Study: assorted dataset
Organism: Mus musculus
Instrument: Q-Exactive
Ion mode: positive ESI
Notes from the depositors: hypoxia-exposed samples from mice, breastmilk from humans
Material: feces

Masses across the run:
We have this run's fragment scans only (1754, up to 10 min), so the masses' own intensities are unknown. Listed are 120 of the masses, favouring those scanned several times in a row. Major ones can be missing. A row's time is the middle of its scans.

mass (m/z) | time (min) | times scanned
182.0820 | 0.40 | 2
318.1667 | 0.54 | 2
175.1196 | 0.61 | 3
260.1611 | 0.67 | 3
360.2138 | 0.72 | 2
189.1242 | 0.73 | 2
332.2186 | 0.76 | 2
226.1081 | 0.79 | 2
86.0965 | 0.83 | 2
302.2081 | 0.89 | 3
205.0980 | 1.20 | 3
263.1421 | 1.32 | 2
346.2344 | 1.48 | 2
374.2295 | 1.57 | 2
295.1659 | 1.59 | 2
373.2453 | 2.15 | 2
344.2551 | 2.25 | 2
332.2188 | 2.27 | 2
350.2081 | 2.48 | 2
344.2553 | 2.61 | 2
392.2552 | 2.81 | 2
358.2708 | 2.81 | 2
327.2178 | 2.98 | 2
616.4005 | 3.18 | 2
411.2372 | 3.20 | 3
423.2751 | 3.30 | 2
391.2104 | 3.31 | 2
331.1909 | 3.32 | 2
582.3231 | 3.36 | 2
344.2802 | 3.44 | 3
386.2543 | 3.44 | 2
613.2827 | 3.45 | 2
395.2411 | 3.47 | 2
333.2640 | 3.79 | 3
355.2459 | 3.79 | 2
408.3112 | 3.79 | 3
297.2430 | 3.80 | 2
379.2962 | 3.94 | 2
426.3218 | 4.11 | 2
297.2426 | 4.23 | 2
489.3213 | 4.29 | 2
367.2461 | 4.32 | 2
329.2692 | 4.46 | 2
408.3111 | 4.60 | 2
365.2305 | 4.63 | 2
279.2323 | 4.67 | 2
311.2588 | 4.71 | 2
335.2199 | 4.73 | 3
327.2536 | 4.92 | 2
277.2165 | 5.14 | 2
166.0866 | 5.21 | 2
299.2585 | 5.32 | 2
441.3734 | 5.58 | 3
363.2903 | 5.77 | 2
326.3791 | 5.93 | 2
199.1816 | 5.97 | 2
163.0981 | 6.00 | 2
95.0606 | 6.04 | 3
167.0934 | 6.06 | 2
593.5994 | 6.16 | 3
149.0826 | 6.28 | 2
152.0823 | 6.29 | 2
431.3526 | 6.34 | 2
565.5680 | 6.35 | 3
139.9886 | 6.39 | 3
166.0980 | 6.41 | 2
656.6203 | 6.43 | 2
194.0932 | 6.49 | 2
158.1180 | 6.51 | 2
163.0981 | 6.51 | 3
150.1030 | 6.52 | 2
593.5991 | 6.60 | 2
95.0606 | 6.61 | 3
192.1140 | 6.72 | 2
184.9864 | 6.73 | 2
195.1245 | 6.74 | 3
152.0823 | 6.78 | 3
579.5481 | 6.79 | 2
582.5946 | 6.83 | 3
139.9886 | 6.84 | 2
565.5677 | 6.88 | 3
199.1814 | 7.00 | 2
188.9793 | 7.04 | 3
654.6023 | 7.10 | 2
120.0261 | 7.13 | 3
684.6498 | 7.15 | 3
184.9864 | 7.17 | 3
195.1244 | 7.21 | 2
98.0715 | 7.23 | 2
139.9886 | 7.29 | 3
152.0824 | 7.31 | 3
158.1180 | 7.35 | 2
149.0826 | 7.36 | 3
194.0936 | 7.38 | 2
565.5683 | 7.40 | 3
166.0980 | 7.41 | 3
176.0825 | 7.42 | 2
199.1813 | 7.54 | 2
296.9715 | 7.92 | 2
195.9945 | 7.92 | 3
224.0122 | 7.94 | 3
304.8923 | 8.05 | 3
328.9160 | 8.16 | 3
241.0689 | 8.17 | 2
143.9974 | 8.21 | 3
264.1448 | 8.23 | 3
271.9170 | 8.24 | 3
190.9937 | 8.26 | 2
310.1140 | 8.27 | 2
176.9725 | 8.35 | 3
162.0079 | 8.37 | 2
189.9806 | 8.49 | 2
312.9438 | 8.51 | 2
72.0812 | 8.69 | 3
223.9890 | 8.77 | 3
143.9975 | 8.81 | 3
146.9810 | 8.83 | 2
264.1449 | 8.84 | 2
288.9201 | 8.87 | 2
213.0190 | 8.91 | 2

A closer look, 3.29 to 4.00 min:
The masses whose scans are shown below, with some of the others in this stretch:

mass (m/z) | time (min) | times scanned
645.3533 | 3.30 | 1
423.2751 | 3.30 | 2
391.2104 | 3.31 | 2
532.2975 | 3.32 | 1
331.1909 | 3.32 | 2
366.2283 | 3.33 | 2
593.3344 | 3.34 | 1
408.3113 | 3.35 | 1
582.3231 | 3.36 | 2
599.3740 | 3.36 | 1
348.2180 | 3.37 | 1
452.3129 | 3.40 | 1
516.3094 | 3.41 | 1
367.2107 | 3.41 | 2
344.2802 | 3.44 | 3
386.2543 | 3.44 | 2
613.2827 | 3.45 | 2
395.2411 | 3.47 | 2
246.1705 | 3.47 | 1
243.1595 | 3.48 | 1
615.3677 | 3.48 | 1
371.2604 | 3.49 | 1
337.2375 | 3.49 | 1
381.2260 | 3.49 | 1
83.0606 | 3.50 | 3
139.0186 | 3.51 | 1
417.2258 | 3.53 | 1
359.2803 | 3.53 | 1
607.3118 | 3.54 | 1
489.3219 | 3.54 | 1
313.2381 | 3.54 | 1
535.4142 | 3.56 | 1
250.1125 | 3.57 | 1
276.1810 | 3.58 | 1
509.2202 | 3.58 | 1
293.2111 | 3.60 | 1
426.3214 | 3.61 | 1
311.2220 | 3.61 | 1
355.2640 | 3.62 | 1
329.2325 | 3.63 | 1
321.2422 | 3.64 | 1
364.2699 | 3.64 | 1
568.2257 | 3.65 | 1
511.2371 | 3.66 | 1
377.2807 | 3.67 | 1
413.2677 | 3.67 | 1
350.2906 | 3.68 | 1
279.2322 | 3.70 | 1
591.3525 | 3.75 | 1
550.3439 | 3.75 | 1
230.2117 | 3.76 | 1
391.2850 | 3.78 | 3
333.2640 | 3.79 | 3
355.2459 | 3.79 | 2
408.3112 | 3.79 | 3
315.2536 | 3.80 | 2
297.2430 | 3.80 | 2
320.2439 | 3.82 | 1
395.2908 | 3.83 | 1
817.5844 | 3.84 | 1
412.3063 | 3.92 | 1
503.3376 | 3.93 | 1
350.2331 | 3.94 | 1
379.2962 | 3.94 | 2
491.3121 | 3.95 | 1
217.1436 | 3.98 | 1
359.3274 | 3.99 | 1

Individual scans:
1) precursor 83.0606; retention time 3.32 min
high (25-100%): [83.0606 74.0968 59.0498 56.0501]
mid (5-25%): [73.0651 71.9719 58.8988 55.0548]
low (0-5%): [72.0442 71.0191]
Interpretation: Tentatively Fomepizole, Cc1cn[nH]c1 (C4H6N2, [M+H]+). Likely class: Azoles.
Peaks: 56.0501 C3H6N+ | 83.0606 C4H7N2+ (precursor)
Structure candidates for C4H6N2 [M+H]+, most likely first: 62% Fomepizole, Cc1cn[nH]c1 | 6% 4-methylimidazole, Cc1cnc[nH]1 | 32% none of these

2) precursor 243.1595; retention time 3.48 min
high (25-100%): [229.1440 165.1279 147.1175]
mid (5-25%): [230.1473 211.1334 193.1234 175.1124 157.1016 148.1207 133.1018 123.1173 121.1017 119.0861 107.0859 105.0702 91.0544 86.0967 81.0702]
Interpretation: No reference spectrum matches. No formula scored well. Small ions: 165.1279 C11H17O+, 123.1173 C9H15+, 121.1017 C9H13+, 107.0859 C8H11+, 86.0967 C5H12N+, 81.0702 C6H9+. Possible markers: 86.0967 (leucine or isoleucine immonium).

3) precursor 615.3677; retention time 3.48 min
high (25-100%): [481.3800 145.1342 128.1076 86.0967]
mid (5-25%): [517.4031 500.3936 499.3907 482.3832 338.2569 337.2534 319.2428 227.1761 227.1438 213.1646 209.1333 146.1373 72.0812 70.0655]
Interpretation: C31H55N2O8S+; most likely C31H54N2O8S as [M+H]+. No structure assigned. Likely class: Steroids and steroid derivatives.
Peaks: 70.0655 C4H8N+ | 72.0812 C4H10N+ | 86.0967 C5H12N+ | 128.1076 C7H14NO+ | 145.1342 C7H17N2O+ | 213.1646 C16H21+ | 227.1438 C16H19O+ | 227.1761 C12H23N2O2+ | 517.4031 C31H53N2O4+
Structure candidates for C31H54N2O8S [M+H]+, most likely first: 14% CC(=O)NCCCCCNC(=O)CCC(C)C1CCC2C3C(O)CC4CC(OS(=O)(=O)O)CCC4(C)C3CC(O)C12C (in silico) | 5% CC(=O)NCCCCCNC(=O)CCC(C)C1CCC2C3C(OS(=O)(=O)O)CC4CC(O)CCC4(C)C3CC(O)C12C (in silico) | 81% none of these

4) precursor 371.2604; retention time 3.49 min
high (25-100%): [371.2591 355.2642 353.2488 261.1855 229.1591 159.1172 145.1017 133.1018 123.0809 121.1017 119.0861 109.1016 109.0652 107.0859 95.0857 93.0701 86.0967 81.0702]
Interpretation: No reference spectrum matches. No formula scored well. Small ions: 159.1172 C12H15+, 145.1017 C11H13+, 133.1018 C10H13+, 123.0809 C8H11O+, 121.1017 C9H13+, 119.0861 C9H11+, 109.1016 C8H13+, 109.0652 C7H9O+, 107.0859 C8H11+, 95.0857 C7H11+, 93.0701 C7H9+, 86.0967 C5H12N+, 81.0702 C6H9+. Possible markers: 86.0967 (leucine or isoleucine immonium).

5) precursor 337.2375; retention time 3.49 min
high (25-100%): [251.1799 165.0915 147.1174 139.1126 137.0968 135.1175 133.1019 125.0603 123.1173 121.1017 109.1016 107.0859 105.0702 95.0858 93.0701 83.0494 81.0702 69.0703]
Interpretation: Composition C20H33O4+; not identified further.
Peaks: 69.0703 C5H9+ | 81.0702 C6H9+ | 83.0494 C5H7O+ | 93.0701 C7H9+ | 95.0858 C7H11+ | 105.0702 C8H9+ | 107.0859 C8H11+ | 109.1016 C8H13+ | 121.1017 C9H13+ | 123.1173 C9H15+ | 125.0603 C7H9O2+ | 133.1019 C10H13+ | 135.1175 C10H15+ | 137.0968 C9H13O+ | 139.1126 C9H15O+ | 147.1174 C11H15+ | 165.0915 C10H13O2+ | 251.1799 C19H23+

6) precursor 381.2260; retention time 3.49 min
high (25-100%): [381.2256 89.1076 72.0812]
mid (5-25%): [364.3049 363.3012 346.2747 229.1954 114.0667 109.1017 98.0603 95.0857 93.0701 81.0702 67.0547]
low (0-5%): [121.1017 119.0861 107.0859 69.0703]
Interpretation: Tentative composition C19H34NaO6+. Another ion of the same compound would help confirm this.

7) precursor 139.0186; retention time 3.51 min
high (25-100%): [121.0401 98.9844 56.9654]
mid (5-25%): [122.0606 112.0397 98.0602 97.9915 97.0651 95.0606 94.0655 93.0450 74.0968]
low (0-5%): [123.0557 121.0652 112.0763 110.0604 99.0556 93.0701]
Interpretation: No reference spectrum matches. No formula scored well. Small ions: 93.0450 C5H5N2+.

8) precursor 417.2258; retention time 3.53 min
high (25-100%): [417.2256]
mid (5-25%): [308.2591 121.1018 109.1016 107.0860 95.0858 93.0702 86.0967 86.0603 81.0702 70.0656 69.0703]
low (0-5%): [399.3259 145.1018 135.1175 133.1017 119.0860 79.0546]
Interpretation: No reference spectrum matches. No formula scored well. Small ions: 145.1018 C11H13+, 135.1175 C10H15+, 133.1017 C10H13+, 121.1018 C9H13+, 119.0860 C9H11+, 109.1016 C8H13+, 107.0860 C8H11+, 95.0858 C7H11+, 93.0702 C7H9+, 86.0967 C5H12N+, 86.0603 C4H8NO+, 81.0702 C6H9+, 79.0546 C6H7+, 70.0656 C4H8N+, 69.0703 C5H9+. Possible markers: 86.0967 (leucine or isoleucine immonium), 70.0656 (proline immonium).

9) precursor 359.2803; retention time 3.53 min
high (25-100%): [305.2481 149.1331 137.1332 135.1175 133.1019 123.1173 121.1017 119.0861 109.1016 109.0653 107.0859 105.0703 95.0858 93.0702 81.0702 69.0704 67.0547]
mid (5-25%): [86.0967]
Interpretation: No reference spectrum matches. No formula scored well. Neutral losses: 3 H2O to 305.2481. Small ions: 149.1331 C11H17+, 137.1332 C10H17+, 135.1175 C10H15+, 133.1019 C10H13+, 123.1173 C9H15+, 121.1017 C9H13+, 119.0861 C9H11+, 109.1016 C8H13+, 109.0653 C7H9O+, 107.0859 C8H11+, 105.0703 C8H9+, 95.0858 C7H11+, 93.0702 C7H9+, 86.0967 C5H12N+, 81.0702 C6H9+, 69.0704 C5H9+, 67.0547 C5H7+. Possible markers: 86.0967 (leucine or isoleucine immonium).

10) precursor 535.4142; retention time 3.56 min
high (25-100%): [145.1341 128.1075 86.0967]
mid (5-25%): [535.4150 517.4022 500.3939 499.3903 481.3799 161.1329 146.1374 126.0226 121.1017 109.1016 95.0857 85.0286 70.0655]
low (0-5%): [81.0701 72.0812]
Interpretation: C31H55N2O5+; most likely C31H54N2O5 as [M+H]+. No structure assigned. Likely class: Steroids and steroid derivatives.
Peaks: 70.0655 C4H8N+ | 72.0812 C4H10N+ | 81.0701 C6H9+ | 85.0286 C4H5O2+ | 86.0967 C5H12N+ | 95.0857 C7H11+ | 109.1016 C8H13+ | 121.1017 C9H13+ | 128.1075 C7H14NO+ | 145.1341 C7H17N2O+ | 161.1329 C12H17+ | 481.3799 C31H49N2O2+ | 499.3903 C31H51N2O3+ | 517.4022 C31H53N2O4+ | 535.4150 C31H55N2O5+ (precursor)
Structure candidates for C31H54N2O5 [M+H]+, most likely first: 20% CC(=O)NCCCCCNC(=O)CCC(C)C1CCC2C3C(O)C(O)C4CC(O)CCC4(C)C3CCC12C (in silico) | 80% none of these

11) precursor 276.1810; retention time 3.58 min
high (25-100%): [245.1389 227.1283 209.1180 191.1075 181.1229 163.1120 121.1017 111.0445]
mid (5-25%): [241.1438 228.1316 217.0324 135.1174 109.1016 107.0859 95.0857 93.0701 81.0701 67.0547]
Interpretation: C13H26NO5+; most likely C13H22O5 as [M+NH4]+. No structure assigned.
Peaks: 67.0547 C5H7+ | 81.0701 C6H9+ | 93.0701 C7H9+ | 95.0857 C7H11+ | 107.0859 C8H11+ | 109.1016 C8H13+ | 111.0445 C6H7O2+ | 121.1017 C9H13+ | 135.1174 C10H15+ | 163.1120 C11H15O+ | 181.1229 C11H17O2+ | 191.1075 C12H15O2+ | 209.1180 C12H17O3+ | 227.1283 C12H19O4+ | 241.1438 C13H21O4+ | 245.1389 C12H21O5+

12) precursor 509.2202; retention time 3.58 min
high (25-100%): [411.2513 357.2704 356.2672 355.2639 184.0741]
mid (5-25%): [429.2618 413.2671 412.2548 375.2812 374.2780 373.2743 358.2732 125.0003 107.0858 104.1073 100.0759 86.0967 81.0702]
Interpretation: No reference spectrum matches. No formula scored well. Small ions: 107.0858 C8H11+, 104.1073 C5H14NO+, 100.0759 C5H10NO+, 86.0967 C5H12N+, 81.0702 C6H9+.

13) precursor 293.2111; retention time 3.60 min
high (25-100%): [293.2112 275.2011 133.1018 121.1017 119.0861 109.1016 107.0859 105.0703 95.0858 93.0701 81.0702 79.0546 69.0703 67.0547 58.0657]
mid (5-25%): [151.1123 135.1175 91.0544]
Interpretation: Composition C18H29O3+; not identified further. Likely class: Fatty Acyls.
Peaks: 67.0547 C5H7+ | 69.0703 C5H9+ | 79.0546 C6H7+ | 81.0702 C6H9+ | 91.0544 C7H7+ | 93.0701 C7H9+ | 95.0858 C7H11+ | 105.0703 C8H9+ | 107.0859 C8H11+ | 109.1016 C8H13+ | 119.0861 C9H11+ | 121.1017 C9H13+ | 133.1018 C10H13+ | 135.1175 C10H15+ | 151.1123 C10H15O+ | 275.2011 C18H27O2+ | 293.2112 C18H29O3+ (precursor)

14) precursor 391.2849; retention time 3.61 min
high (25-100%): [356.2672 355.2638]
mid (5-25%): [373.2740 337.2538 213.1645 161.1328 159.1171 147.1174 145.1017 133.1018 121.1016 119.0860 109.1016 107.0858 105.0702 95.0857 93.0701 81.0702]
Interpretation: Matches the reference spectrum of cholic acid. Formula C24H40O5, ion [M+H-H2O]+, structure CC(CCC(=O)O)C1CCC2C3C(O)CC4CC(O)CCC4(C)C3CC(O)C12C. (Lipids and lipid-like molecules / Steroids and steroid derivatives).
Peaks: 81.0702 C6H9+ | 93.0701 C7H9+ | 95.0857 C7H11+ | 105.0702 C8H9+ | 107.0858 C8H11+ | 109.1016 C8H13+ | 119.0860 C9H11+ | 121.1016 C9H13+ | 133.1018 C10H13+ | 145.1017 C11H13+ | 147.1174 C11H15+ | 159.1171 C12H15+ | 161.1328 C12H17+ | 213.1645 C16H21+ | 337.2538 C24H33O+ | 355.2638 C24H35O2+ | 373.2740 C24H37O3+

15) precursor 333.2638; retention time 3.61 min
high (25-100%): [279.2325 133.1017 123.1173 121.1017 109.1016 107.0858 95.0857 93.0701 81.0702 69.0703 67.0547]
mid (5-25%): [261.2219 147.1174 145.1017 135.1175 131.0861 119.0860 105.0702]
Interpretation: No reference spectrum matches. Candidate ion formulas, none certain: C18H37O5+ 0.89. If right, neutral C18H36O5, [M+H]+. Under C18H37O5+: fragments: 279.2325 C18H31O2+, 261.2219 C18H29O+, 147.1174 C11H15+, 145.1017 C11H13+, 135.1175 C10H15+, 133.1017 C10H13+, 131.0861 C10H11+, 123.1173 C9H15+, 121.1017 C9H13+, 119.0860 C9H11+, 109.1016 C8H13+, 107.0858 C8H11+, 105.0702 C8H9+, 95.0857 C7H11+, 93.0701 C7H9+, 81.0702 C6H9+, 69.0703 C5H9+, 67.0547 C5H7+. Neutral losses: 3 H2O to 279.2325.

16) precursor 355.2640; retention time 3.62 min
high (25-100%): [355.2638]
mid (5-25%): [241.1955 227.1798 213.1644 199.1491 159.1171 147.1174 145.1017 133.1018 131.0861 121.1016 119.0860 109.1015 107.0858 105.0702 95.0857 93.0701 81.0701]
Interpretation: Composition C24H35O2+; not identified further. Likely class: Steroids and steroid derivatives. Possibly formed in the source.
Peaks: 81.0701 C6H9+ | 93.0701 C7H9+ | 95.0857 C7H11+ | 105.0702 C8H9+ | 107.0858 C8H11+ | 109.1015 C8H13+ | 119.0860 C9H11+ | 121.1016 C9H13+ | 131.0861 C10H11+ | 133.1018 C10H13+ | 145.1017 C11H13+ | 147.1174 C11H15+ | 159.1171 C12H15+ | 199.1491 C15H19+ | 213.1644 C16H21+ | 227.1798 C17H23+ | 241.1955 C18H25+ | 355.2638 C24H35O2+ (precursor)

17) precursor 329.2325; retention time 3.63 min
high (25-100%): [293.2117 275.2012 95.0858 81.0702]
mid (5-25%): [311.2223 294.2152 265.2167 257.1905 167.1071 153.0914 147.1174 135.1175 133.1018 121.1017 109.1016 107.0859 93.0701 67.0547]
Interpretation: Composition C18H33O5+; not identified further. Likely class: Fatty Acyls.
Peaks: 67.0547 C5H7+ | 81.0702 C6H9+ | 93.0701 C7H9+ | 95.0858 C7H11+ | 107.0859 C8H11+ | 109.1016 C8H13+ | 121.1017 C9H13+ | 133.1018 C10H13+ | 135.1175 C10H15+ | 147.1174 C11H15+ | 153.0914 C9H13O2+ | 167.1071 C10H15O2+ | 257.1905 C18H25O+ | 265.2167 C17H29O2+ | 275.2012 C18H27O2+ | 293.2117 C18H29O3+ | 311.2223 C18H31O4+

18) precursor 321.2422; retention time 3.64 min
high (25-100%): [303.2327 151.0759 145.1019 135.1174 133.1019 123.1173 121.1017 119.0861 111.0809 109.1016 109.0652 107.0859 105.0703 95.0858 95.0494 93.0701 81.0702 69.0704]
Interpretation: Composition C20H33O3+; not identified further.
Peaks: 69.0704 C5H9+ | 81.0702 C6H9+ | 93.0701 C7H9+ | 95.0494 C6H7O+ | 95.0858 C7H11+ | 105.0703 C8H9+ | 107.0859 C8H11+ | 109.0652 C7H9O+ | 109.1016 C8H13+ | 111.0809 C7H11O+ | 119.0861 C9H11+ | 121.1017 C9H13+ | 123.1173 C9H15+ | 133.1019 C10H13+ | 135.1174 C10H15+ | 145.1019 C11H13+ | 151.0759 C9H11O2+ | 303.2327 C20H31O2+

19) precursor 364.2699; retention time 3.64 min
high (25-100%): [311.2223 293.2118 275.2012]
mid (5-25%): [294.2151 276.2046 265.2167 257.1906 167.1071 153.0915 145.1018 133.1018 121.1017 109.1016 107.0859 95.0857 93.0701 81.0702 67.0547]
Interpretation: C18H38NO6+; most likely C18H34O6 as [M+NH4]+. No structure assigned. Likely class: Fatty Acyls.
Peaks: 67.0547 C5H7+ | 81.0702 C6H9+ | 93.0701 C7H9+ | 95.0857 C7H11+ | 107.0859 C8H11+ | 109.1016 C8H13+ | 121.1017 C9H13+ | 133.1018 C10H13+ | 145.1018 C11H13+ | 153.0915 C9H13O2+ | 167.1071 C10H15O2+ | 265.2167 C17H29O2+ | 275.2012 C18H27O2+ | 293.2118 C18H29O3+ | 311.2223 C18H31O4+
Structure candidates for C18H34O6 [M+NH4]+, most likely first: 46% Phloionic acid, O=C(O)CCCCCCCC(O)C(O)CCCCCCCC(=O)O | 54% none of these

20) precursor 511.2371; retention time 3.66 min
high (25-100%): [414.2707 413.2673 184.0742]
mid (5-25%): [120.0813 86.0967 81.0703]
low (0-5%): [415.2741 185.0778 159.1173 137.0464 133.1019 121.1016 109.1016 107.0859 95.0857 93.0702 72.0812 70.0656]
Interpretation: C24H40NaO8S+; most likely C24H40O8S as [M+Na]+. No structure assigned. Likely class: Steroids and steroid derivatives.
Peaks: 81.0703 C6H9+ | 109.1016 C8H13+ | 413.2673 C24H38NaO4+

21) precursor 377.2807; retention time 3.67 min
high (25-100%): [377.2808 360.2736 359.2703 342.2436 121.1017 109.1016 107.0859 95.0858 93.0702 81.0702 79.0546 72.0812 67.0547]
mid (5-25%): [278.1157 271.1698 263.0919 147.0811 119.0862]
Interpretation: C22H37N2O3+; most likely C22H36N2O3 as [M+H]+. No structure assigned.
Peaks: 67.0547 C5H7+ | 72.0812 C4H10N+ | 79.0546 C6H7+ | 81.0702 C6H9+ | 93.0702 C7H9+ | 95.0858 C7H11+ | 107.0859 C8H11+ | 109.1016 C8H13+ | 119.0862 C9H11+ | 121.1017 C9H13+ | 147.0811 C10H11O+ | 342.2436 C22H32NO2+ | 359.2703 C22H35N2O2+ | 377.2808 C22H37N2O3+ (precursor)

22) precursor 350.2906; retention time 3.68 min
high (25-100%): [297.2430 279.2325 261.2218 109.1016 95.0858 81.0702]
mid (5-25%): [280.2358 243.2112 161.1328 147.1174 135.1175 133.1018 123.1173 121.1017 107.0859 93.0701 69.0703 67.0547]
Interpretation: C18H40NO5+; most likely C18H36O5 as [M+NH4]+. No structure assigned. Likely class: Fatty Acyls.
Peaks: 67.0547 C5H7+ | 69.0703 C5H9+ | 81.0702 C6H9+ | 93.0701 C7H9+ | 95.0858 C7H11+ | 107.0859 C8H11+ | 109.1016 C8H13+ | 121.1017 C9H13+ | 123.1173 C9H15+ | 133.1018 C10H13+ | 135.1175 C10H15+ | 147.1174 C11H15+ | 161.1328 C12H17+ | 261.2218 C18H29O+ | 279.2325 C18H31O2+ | 297.2430 C18H33O3+
Structure candidates for C18H36O5 [M+NH4]+, most likely first: 19% Isophloionolic acid, O=C(O)CCCCCCCC(O)C(O)CCCCCCCCO | 81% none of these

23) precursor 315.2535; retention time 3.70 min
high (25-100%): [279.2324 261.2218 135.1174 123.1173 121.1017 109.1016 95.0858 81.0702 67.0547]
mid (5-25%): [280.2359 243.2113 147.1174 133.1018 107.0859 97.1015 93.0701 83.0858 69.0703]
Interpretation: C18H35O4+; most likely C18H34O4 as [M+H]+. No structure assigned.
Peaks: 67.0547 C5H7+ | 69.0703 C5H9+ | 81.0702 C6H9+ | 83.0858 C6H11+ | 93.0701 C7H9+ | 95.0858 C7H11+ | 97.1015 C7H13+ | 107.0859 C8H11+ | 109.1016 C8H13+ | 121.1017 C9H13+ | 123.1173 C9H15+ | 133.1018 C10H13+ | 135.1174 C10H15+ | 147.1174 C11H15+ | 243.2113 C18H27+ | 261.2218 C18H29O+ | 279.2324 C18H31O2+
Structure candidates for C18H34O4 [M+H]+, most likely first: 10% 18-hydroxy-(9,10)-epoxy-octadecanoate, O=C(O)CCCCCCCC1OC1CCCCCCCCO | 90% none of these

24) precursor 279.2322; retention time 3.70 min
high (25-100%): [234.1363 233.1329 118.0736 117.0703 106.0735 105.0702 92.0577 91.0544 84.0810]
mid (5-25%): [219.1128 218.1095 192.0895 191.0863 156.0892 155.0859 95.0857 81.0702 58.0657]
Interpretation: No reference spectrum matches. No formula scored well. Small ions: 105.0702 C8H9+, 95.0857 C7H11+, 91.0544 C7H7+, 81.0702 C6H9+, 58.0657 C3H8N+. Possible markers: 91.0544 (benzyl or tropylium).

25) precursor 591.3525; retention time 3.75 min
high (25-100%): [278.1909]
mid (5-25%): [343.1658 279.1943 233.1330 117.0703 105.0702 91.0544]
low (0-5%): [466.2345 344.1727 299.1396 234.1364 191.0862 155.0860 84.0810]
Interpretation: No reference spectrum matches. No formula scored well. Small ions: 117.0703 C9H9+, 105.0702 C8H9+, 91.0544 C7H7+.

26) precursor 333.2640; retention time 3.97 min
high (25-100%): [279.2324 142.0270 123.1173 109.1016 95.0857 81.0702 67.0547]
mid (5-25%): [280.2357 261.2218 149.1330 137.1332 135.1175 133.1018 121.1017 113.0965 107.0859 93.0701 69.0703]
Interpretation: C18H37O5+; most likely C18H36O5 as [M+H]+. No structure assigned. Likely class: Fatty Acyls.
Peaks: 67.0547 C5H7+ | 69.0703 C5H9+ | 81.0702 C6H9+ | 93.0701 C7H9+ | 95.0857 C7H11+ | 107.0859 C8H11+ | 109.1016 C8H13+ | 113.0965 C7H13O+ | 121.1017 C9H13+ | 123.1173 C9H15+ | 133.1018 C10H13+ | 135.1175 C10H15+ | 137.1332 C10H17+ | 149.1330 C11H17+ | 261.2218 C18H29O+ | 279.2324 C18H31O2+
Structure candidates for C18H36O5 [M+H]+, most likely first: 5% CCCCCC(O)C(O)CC(O)CCCCCCCCC(=O)O (in silico) | 4% 9,10,13-trihydroxystearic acid, CCCCCC(O)CCC(O)C(O)CCCCCCCC(=O)O | 3% 9,12,13-trihydroxyoctadecanoic acid, CCCCCC(O)C(O)CCC(O)CCCCCCCC(=O)O (in silico) | 88% none of these

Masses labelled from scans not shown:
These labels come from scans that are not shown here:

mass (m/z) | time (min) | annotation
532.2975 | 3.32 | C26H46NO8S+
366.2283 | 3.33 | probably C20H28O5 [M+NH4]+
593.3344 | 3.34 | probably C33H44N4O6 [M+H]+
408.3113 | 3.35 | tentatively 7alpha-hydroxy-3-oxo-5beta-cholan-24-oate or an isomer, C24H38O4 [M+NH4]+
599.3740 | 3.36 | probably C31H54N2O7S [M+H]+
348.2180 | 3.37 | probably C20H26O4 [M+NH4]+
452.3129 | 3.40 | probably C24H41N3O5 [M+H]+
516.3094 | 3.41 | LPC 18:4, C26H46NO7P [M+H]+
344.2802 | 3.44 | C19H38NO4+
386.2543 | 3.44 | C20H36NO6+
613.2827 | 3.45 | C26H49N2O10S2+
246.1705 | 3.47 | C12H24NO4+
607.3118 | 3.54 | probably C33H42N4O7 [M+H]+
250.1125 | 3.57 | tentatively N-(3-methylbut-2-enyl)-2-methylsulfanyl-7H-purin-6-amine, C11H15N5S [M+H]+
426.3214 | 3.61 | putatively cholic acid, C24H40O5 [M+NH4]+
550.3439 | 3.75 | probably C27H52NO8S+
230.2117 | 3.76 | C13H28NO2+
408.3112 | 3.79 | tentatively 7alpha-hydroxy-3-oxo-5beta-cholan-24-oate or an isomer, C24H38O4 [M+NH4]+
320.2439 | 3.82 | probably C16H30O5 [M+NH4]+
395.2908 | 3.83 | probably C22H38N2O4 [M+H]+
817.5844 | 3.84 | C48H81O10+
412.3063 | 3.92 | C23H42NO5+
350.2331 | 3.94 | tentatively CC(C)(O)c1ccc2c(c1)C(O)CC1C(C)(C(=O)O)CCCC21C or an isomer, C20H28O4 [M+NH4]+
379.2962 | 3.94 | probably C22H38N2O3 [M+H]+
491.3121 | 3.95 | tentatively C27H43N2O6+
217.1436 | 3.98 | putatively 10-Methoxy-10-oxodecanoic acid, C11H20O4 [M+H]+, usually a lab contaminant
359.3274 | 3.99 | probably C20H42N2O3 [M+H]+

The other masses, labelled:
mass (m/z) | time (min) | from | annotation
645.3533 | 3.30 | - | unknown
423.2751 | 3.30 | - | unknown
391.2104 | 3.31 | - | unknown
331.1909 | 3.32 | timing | probably [M+H-H2O]+ of the molecule that gives 366.2283 (C20H28O5)
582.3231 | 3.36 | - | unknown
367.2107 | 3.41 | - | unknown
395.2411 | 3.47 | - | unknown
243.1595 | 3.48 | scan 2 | unknown
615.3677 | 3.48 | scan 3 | probably C31H54N2O8S [M+H]+
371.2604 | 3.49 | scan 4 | unknown
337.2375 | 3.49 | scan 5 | C20H33O4+
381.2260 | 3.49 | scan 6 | tentatively C19H34NaO6+
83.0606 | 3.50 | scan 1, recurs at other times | tentatively Fomepizole, C4H6N2 [M+H]+ (perhaps background, or a peak's tail)
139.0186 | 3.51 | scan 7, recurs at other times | unknown (perhaps background, or a peak's tail)
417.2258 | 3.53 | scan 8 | unknown
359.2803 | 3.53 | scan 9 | unknown
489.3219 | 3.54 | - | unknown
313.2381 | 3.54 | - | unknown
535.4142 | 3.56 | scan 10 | probably C31H54N2O5 [M+H]+
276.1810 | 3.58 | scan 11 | probably C13H22O5 [M+NH4]+
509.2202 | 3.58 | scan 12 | unknown
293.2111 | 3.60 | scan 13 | C18H29O3+
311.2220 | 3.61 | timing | probably [M+H-2H2O]+ of the molecule that gives 364.2699 (C18H34O6)
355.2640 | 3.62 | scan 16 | C24H35O2+
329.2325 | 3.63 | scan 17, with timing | probably [M+H-H2O]+ of the molecule that gives 364.2699 (C18H34O6)
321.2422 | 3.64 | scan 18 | C20H33O3+
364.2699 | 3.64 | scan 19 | probably C18H34O6 [M+NH4]+
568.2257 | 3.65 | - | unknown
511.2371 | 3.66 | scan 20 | probably C24H40O8S [M+Na]+
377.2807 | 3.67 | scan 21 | probably C22H36N2O3 [M+H]+
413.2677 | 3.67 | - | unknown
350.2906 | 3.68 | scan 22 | probably C18H36O5 [M+NH4]+
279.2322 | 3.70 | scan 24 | unknown
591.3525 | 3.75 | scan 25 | unknown
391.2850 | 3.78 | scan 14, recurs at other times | putatively cholic acid, C24H40O5 [M+H-H2O]+ (perhaps background, or a peak's tail)
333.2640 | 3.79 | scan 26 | probably C18H36O5 [M+H]+
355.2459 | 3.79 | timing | probably [M+Na]+ of the molecule that gives 333.2640 (C18H36O5)
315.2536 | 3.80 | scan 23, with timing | probably [M+H-H2O]+ of the molecule that gives 333.2640 (C18H36O5)
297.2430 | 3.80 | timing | probably [M+H-2H2O]+ of the molecule that gives 333.2640 (C18H36O5)
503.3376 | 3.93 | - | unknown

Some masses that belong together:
- At 3.33 min, 2 masses probably come from one molecule, C20H28O5: 366.2283 [M+NH4]+ and 331.1909 [M+H-H2O]+.
- At 3.64 min, 3 masses probably come from one molecule, C18H34O6: 364.2699 [M+NH4]+, 329.2325 [M+H-H2O]+ and 311.2220 [M+H-2H2O]+.
- At 3.79 min, 4 masses probably come from one molecule, C18H36O5: 333.2640 [M+H]+, 355.2459 [M+Na]+, 315.2536 [M+H-H2O]+ and 297.2430 [M+H-2H2O]+.